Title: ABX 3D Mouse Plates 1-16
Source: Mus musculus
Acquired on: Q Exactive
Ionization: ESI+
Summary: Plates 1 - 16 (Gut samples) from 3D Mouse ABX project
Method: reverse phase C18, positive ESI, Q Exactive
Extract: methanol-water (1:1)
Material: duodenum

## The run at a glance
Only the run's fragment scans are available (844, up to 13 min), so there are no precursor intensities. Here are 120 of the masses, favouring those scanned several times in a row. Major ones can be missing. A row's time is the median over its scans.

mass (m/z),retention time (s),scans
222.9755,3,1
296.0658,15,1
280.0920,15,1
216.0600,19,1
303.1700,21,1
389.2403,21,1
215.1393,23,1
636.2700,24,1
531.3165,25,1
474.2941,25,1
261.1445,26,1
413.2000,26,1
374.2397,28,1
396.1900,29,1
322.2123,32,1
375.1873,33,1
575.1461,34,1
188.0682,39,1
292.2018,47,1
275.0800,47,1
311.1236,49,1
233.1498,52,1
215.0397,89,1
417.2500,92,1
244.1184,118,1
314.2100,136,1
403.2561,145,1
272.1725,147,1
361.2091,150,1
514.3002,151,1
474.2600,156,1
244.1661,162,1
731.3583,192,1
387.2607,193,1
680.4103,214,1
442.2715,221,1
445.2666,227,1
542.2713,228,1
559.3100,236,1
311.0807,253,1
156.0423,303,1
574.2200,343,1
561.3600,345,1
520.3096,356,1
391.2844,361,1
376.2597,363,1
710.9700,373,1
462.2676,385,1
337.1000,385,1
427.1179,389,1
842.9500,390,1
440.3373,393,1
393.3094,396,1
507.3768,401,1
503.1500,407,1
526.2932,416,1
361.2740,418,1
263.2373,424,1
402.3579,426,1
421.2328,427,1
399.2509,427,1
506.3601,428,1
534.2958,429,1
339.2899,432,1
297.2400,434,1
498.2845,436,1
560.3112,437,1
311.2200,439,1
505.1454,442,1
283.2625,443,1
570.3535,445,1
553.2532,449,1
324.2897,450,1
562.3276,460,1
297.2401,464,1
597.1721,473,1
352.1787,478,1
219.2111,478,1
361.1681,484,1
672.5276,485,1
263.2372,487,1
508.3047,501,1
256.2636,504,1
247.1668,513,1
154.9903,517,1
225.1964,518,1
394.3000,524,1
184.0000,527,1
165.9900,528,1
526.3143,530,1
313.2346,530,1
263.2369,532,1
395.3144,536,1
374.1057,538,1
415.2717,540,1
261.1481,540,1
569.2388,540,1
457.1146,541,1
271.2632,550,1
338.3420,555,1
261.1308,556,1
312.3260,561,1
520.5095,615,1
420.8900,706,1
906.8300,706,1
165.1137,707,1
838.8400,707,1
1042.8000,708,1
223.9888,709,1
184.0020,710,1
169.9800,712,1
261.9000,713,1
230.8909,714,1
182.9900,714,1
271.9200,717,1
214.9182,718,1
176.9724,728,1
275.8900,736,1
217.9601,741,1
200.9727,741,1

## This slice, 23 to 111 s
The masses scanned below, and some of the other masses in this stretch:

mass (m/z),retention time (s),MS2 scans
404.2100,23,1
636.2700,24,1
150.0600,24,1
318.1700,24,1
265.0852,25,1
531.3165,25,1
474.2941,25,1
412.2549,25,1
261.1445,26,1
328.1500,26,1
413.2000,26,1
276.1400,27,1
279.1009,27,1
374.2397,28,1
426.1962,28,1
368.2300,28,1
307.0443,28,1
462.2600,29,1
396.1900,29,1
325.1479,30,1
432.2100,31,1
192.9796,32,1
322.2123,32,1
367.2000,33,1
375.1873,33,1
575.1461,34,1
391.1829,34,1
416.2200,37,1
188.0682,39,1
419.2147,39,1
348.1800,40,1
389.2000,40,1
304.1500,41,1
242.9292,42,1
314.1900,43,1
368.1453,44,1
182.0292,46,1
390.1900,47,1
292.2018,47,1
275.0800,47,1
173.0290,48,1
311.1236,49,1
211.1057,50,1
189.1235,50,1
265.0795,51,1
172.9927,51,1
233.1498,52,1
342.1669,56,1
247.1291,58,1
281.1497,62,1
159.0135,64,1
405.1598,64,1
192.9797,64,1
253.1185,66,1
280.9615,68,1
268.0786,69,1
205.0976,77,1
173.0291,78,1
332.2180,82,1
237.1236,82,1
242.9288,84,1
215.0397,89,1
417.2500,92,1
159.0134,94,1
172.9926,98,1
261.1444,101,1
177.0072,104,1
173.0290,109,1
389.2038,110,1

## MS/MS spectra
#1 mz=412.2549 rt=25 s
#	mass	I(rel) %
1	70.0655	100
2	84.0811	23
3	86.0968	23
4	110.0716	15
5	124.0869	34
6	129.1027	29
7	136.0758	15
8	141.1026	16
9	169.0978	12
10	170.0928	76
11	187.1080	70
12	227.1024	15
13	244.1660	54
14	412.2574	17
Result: Ion C19H34N5O5+, likely [M+H]+ of C19H33N5O5; structure open. Class: Polypeptides.
Candidates for C19H33N5O5 [M+H]+, with the chance of each: CC(NC(=O)C1CCCN1)C(=O)N1CCCC1C(=O)NC(CCCCN)C(=O)O (in silico), p=20%; other, p=80%
Assigned peaks: 70.0655 C4H8N+; 84.0811 C5H10N+; 86.0968 C5H12N+; 110.0716 C5H8N3+; 124.0869 C6H10N3+; 129.1027 C6H13N2O+; 136.0758 C8H10NO+; 141.1026 C7H13N2O+; 169.0978 C8H13N2O2+; 170.0928 C7H12N3O2+; 187.1080 C8H15N2O3+; 227.1024 C10H15N2O4+; 244.1660 C11H22N3O3+; 412.2574 C19H34N5O5+ (precursor)

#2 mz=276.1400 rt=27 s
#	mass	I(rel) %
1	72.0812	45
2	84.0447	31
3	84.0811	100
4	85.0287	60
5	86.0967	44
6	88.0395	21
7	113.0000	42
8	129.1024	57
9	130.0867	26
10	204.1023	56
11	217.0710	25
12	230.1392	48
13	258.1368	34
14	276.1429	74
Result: Small ions: 130.0867 C6H12NO2+, 86.0967 C5H12N+, 84.0811 C5H10N+, 84.0447 C4H6NO+, 72.0812 C4H10N+. Commonly read as 86.0967 (leucine or isoleucine immonium), 84.0811 (lysine or pipecolate immonium), 84.0447 (glutamate or glutamine fragment), though other structures fit. Formula: undetermined. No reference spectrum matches.

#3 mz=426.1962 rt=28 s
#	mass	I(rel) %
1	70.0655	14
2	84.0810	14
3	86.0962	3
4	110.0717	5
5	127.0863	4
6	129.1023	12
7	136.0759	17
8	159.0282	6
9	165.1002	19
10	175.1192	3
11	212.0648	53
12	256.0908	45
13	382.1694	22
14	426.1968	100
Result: Tentative composition C16H29N5NaO7+. This ion alone may not settle the call.
Assigned peaks: 70.0655 C4H8N+; 84.0810 C5H10N+; 86.0962 C5H12N+; 110.0717 C5H8N3+; 127.0863 C6H11N2O+; 129.1023 C6H13N2O+; 136.0759 C8H10NO+; 165.1002 C7H14N2NaO+; 175.1192 C6H15N4O2+; 212.0648 C6H11N3NaO4+; 256.0908 C8H15N3NaO5+; 382.1694 C14H25N5NaO6+ (C2H4O lost); 426.1968 C16H29N5NaO7+ (precursor)

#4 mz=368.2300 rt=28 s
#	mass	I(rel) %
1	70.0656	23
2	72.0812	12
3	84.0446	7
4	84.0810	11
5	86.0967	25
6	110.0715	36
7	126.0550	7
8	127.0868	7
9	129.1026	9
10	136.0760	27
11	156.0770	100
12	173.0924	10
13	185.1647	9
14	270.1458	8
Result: Ion C17H30N5O4+, likely [M+H]+ of C17H29N5O4; structure open.
Assigned peaks: 70.0656 C4H8N+; 72.0812 C4H10N+; 84.0446 C4H6NO+; 84.0810 C5H10N+; 86.0967 C5H12N+; 110.0715 C5H8N3+; 126.0550 C6H8NO2+; 127.0868 C6H11N2O+; 129.1026 C6H13N2O+; 136.0760 C8H10NO+; 156.0770 C6H10N3O2+; 173.0924 C7H13N2O3+; 185.1647 C10H21N2O+; 270.1458 C12H20N3O4+ (C5H10N2 lost)

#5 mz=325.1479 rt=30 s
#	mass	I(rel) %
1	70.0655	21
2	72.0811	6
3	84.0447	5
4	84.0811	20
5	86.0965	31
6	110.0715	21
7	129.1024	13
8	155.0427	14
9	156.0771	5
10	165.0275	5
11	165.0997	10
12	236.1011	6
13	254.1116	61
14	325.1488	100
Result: Small ions: 156.0771 C6H10N3O2+, 129.1024 C6H13N2O+, 110.0715 C5H8N3+, 86.0965 C5H12N+, 84.0811 C5H10N+, 84.0447 C4H6NO+, 72.0811 C4H10N+, 70.0655 C4H8N+. Commonly read as 110.0715 (histidine immonium), 86.0965 (leucine or isoleucine immonium), 84.0811 (lysine or pipecolate immonium), though other structures fit. Formula: undetermined. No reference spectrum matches.

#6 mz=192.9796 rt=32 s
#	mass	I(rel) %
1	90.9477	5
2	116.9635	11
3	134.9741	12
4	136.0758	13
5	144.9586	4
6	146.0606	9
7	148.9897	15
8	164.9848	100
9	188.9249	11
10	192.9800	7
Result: Likely inorganic or metal-containing ion.

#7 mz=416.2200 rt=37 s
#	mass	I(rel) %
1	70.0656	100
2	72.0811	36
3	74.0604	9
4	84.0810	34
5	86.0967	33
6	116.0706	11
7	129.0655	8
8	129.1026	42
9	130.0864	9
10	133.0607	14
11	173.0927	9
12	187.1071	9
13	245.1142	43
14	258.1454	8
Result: Small ions: 173.0927 C7H13N2O3+, 130.0864 C6H12NO2+, 129.1026 C6H13N2O+, 129.0655 C5H9N2O2+, 116.0706 C5H10NO2+, 86.0967 C5H12N+, 84.0810 C5H10N+, 74.0604 C3H8NO+, 72.0811 C4H10N+, 70.0656 C4H8N+. Commonly read as 86.0967 (leucine or isoleucine immonium), 84.0810 (lysine or pipecolate immonium), 70.0656 (proline immonium), though other structures fit. Formula: undetermined. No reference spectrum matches.

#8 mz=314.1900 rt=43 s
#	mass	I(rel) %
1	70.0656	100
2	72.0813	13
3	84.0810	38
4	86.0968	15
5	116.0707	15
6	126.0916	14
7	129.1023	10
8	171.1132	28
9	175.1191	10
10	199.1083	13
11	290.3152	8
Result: Candidate ion formulas, none certain: C15H28N3O2S+, score 0.65; C23H24N+, score 0.35. Top candidate: [M+H]+ of C15H27N3O2S. Under C15H28N3O2S+: fragment formulas: 171.1132 C8H15N2O2+, 129.1023 C6H13N2O+, 126.0916 C7H12NO+, 116.0707 C5H10NO2+, 86.0968 C5H12N+, 84.0810 C5H10N+, 72.0813 C4H10N+, 70.0656 C4H8N+. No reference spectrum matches.

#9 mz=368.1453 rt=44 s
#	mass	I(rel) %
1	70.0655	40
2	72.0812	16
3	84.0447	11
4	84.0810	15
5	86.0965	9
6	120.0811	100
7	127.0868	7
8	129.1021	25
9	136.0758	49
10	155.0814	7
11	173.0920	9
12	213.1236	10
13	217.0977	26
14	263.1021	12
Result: Ion C16H22N3O7+, likely [M+H]+ of C16H21N3O7; structure open.
Assigned peaks: 70.0655 C4H8N+; 72.0812 C4H10N+; 84.0447 C4H6NO+; 84.0810 C5H10N+; 86.0965 C5H12N+; 120.0811 C8H10N+; 127.0868 C6H11N2O+; 129.1021 C6H13N2O+; 136.0758 C8H10NO+; 155.0814 C7H11N2O2+; 173.0920 C7H13N2O3+; 213.1236 C10H17N2O3+; 217.0977 C12H13N2O2+

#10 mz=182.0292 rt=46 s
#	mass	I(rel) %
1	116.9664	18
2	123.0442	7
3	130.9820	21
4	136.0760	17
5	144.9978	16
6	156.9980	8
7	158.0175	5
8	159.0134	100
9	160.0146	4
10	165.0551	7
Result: Small ions: 123.0442 C7H7O2+. Formula: undetermined. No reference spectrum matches.

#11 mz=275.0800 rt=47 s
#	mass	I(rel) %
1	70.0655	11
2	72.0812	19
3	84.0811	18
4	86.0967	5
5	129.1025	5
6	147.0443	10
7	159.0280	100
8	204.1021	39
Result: Tentative composition C12H16KN2O3+. This ion alone may not settle the call.

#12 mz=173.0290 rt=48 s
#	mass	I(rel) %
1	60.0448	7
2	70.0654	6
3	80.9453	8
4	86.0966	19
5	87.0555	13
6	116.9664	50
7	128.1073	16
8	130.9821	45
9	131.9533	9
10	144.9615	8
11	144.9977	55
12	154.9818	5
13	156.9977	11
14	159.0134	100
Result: Reads as magnesium adduct ion (MgC4H6N4ONa+).

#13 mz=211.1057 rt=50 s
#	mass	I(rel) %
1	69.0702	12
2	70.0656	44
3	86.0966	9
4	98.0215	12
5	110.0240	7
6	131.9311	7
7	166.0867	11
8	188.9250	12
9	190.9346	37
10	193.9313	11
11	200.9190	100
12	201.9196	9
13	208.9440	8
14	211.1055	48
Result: The ion is C8H16N2NaO3+. This ion alone may not settle the call.

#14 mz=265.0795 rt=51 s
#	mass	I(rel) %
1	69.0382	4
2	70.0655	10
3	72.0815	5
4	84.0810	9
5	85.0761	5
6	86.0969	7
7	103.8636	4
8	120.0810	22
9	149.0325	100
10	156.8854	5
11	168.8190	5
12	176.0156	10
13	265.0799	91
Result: Likely Thymidine, Cc1cn(C2CC(O)C(CO)O2)c(=O)[nH]c1=O (C10H14N2O5, [M+Na]+). Class: Pyrimidine nucleosides.
Candidates for C10H14N2O5 [M+Na]+, with the chance of each: Thymidine, Cc1cn(C2CC(O)C(CO)O2)c(=O)[nH]c1=O, p=71%; other, p=29%
Assigned peaks: 70.0655 C4H8N+; 72.0815 C4H10N+; 84.0810 C5H10N+; 85.0761 C4H9N2+; 86.0969 C5H12N+; 120.0810 C8H10N+; 149.0325 C5H6N2NaO2+; 265.0799 C10H14N2NaO5+ (precursor)

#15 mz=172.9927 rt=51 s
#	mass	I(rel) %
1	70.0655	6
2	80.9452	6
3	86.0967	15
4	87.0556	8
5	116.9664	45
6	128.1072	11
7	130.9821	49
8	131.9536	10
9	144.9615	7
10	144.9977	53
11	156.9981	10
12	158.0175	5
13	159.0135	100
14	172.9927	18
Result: Likely inorganic or metal-containing ion.

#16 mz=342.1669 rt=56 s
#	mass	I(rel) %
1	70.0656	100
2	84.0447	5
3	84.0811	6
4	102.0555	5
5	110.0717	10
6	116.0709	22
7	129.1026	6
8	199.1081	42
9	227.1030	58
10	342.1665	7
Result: [M+H]+ of C15H23N3O6; probably Pro-Glu-Pro, O=C(O)CCC(NC(=O)C1CCCN1)C(=O)N1CCCC1C(=O)O or a near isomer.
Assigned peaks: 70.0656 C4H8N+; 84.0447 C4H6NO+; 84.0811 C5H10N+; 102.0555 C4H8NO2+; 110.0717 C5H8N3+; 116.0709 C5H10NO2+; 129.1026 C6H13N2O+; 199.1081 C9H15N2O3+; 227.1030 C10H15N2O4+; 342.1665 C15H24N3O6+ (precursor)

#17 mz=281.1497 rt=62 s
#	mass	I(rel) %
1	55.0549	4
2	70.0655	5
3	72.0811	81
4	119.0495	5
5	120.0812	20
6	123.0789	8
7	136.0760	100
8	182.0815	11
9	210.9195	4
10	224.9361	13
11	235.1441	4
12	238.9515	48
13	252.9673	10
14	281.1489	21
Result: [M+H]+ of C14H20N2O4; a weak lead is Val-Tyr, CC(C)C(N)C(=O)NC(Cc1ccc(O)cc1)C(=O)O or something close to it.
Candidates for C14H20N2O4 [M+H]+, with the chance of each: Val-Tyr, CC(C)C(N)C(=O)NC(Cc1ccc(O)cc1)C(=O)O, p=21%; Tyrosyl-Valine, CC(C)C(NC(=O)C(N)Cc1ccc(O)cc1)C(=O)O, p=5%; other, p=74%
Assigned peaks: 55.0549 C4H7+; 70.0655 C4H8N+; 72.0811 C4H10N+; 119.0495 C8H7O+; 120.0812 C8H10N+; 136.0760 C8H10NO+; 182.0815 C9H12NO3+ (C5H9NO lost); 235.1441 C13H19N2O2+ (CH2O2 lost); 281.1489 C14H21N2O4+ (precursor)

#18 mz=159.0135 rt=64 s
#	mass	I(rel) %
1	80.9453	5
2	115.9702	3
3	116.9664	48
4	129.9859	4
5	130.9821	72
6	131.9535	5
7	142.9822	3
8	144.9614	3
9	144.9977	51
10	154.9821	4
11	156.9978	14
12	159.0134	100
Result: Likely inorganic or metal-containing ion.

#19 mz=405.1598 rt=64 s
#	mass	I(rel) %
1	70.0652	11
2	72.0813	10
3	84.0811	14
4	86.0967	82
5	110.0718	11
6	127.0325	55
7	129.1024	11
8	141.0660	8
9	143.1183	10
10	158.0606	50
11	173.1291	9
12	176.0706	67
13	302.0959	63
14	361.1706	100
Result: Neutral losses: CO2 to 361.1706. Candidate ion formulas, none certain: C19H25N4O4S+, score 0.64. Top candidate: [M+H]+ of C19H24N4O4S. Under C19H25N4O4S+: fragment formulas: 361.1706 C18H25N4O2S+, 302.0959 C15H16N3O2S+, 176.0706 C10H10NO2+, 173.1291 C8H17N2O2+, 158.0606 C10H8NO+, 143.1183 C7H15N2O+, 141.0660 C6H9N2O2+, 129.1024 C6H13N2O+, 127.0325 C5H7N2S+, 110.0718 C5H8N3+, 86.0967 C5H12N+, 84.0811 C5H10N+, 72.0813 C4H10N+, 70.0652 C4H8N+. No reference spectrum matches.

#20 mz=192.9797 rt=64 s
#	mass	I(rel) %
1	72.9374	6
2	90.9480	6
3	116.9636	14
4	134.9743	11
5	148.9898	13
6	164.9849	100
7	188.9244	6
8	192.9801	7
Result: Likely inorganic or metal-containing ion.

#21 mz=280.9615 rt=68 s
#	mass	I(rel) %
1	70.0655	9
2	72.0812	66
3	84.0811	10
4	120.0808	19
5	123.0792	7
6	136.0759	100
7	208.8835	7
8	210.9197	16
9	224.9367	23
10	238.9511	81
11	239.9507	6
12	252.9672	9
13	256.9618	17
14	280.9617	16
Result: Neutral losses: C2H2O to 238.9511. Small ions: 72.0812 C4H10N+, 70.0655 C4H8N+. Formula: undetermined. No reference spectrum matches.

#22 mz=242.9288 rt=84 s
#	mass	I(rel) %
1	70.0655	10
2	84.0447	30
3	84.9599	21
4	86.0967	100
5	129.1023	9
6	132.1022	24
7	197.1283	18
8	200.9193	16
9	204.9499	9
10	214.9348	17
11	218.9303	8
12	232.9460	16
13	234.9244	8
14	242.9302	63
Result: Neutral losses: CO to 214.9348, C2H2O to 200.9193. Formula: undetermined. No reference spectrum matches.

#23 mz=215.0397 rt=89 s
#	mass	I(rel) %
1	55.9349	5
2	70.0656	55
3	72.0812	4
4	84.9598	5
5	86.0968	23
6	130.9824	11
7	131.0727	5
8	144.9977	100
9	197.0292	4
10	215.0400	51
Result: Formula: undetermined. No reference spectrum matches.

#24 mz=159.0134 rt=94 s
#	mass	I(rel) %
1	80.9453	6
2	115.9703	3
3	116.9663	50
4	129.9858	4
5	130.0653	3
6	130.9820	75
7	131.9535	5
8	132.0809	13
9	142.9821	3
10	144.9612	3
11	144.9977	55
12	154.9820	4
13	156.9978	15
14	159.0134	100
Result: Likely inorganic or metal-containing ion.

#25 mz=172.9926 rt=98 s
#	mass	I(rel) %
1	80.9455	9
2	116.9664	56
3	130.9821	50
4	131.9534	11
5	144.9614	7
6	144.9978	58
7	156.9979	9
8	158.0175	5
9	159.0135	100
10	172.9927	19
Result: Likely inorganic or metal-containing ion.

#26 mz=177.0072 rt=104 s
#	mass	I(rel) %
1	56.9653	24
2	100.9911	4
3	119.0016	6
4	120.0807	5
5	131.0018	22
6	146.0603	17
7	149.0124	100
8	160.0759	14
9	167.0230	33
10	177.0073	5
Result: Reads as calcium adduct ion (CaC4H9O5+).

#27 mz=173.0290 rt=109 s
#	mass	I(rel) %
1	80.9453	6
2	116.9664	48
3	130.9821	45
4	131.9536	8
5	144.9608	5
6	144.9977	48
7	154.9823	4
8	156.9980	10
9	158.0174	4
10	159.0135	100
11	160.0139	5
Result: Reads as magnesium adduct ion (MgC4H6N4ONa+).

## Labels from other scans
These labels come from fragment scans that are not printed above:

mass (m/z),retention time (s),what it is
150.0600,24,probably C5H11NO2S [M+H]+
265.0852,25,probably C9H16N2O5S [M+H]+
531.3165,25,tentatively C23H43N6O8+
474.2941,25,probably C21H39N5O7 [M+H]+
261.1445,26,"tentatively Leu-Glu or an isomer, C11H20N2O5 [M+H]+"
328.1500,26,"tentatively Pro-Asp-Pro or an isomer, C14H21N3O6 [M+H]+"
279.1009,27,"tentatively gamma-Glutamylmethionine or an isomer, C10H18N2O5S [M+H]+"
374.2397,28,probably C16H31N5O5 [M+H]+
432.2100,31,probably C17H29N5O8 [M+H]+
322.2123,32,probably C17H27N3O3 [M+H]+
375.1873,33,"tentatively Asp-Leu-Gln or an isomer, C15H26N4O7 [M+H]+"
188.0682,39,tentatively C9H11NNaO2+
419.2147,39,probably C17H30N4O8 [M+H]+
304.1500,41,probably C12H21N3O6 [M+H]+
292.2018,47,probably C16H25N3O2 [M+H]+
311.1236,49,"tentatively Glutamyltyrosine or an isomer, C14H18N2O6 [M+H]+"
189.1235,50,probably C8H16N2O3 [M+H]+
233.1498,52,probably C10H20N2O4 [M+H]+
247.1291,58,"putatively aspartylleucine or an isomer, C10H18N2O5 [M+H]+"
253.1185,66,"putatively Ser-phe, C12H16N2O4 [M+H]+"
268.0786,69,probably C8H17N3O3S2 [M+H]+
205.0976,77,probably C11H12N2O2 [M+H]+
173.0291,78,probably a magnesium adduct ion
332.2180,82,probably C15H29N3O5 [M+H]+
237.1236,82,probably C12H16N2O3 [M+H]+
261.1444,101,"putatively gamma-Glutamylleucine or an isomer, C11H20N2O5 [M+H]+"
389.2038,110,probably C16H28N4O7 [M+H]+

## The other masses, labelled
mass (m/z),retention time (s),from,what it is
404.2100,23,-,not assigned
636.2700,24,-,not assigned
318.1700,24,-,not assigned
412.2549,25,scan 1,probably C19H33N5O5 [M+H]+
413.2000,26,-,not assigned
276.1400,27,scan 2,not assigned
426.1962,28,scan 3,tentatively C16H29N5NaO7+
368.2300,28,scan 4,probably C17H29N5O4 [M+H]+
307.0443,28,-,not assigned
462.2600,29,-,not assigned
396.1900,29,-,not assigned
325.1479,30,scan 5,not assigned
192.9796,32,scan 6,probably an inorganic or metal-containing ion
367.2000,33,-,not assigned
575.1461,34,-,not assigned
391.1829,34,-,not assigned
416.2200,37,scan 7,not assigned
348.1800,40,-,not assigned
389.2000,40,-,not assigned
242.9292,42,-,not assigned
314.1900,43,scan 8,not assigned
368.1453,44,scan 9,probably C16H21N3O7 [M+H]+
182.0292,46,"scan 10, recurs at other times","not assigned (perhaps background, or a peak's tail)"
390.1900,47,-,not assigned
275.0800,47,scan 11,tentatively C12H16KN2O3+
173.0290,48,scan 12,probably a magnesium adduct ion
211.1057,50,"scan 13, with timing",probably [M+Na]+ of the molecule that gives 189.1235 (C8H16N2O3)
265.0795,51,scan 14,"likely Thymidine, C10H14N2O5 [M+Na]+"
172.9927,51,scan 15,probably an inorganic or metal-containing ion
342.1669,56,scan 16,"likely Pro-Glu-Pro or an isomer, C15H23N3O6 [M+H]+"
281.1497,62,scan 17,"tentatively Val-Tyr or an isomer, C14H20N2O4 [M+H]+"
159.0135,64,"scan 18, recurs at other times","probably an inorganic or metal-containing ion (perhaps background, or a peak's tail)"
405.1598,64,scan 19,not assigned
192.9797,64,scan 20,probably an inorganic or metal-containing ion
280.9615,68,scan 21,not assigned
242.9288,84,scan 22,not assigned
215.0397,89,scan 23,not assigned
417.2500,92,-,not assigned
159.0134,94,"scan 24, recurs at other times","probably an inorganic or metal-containing ion (perhaps background, or a peak's tail)"
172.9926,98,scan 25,probably an inorganic or metal-containing ion
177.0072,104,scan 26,probably a calcium adduct ion
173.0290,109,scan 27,probably a magnesium adduct ion

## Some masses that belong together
- At 50 s, 2 masses probably come from one molecule, C8H16N2O3: 189.1235 [M+H]+ and 211.1057 [M+Na]+.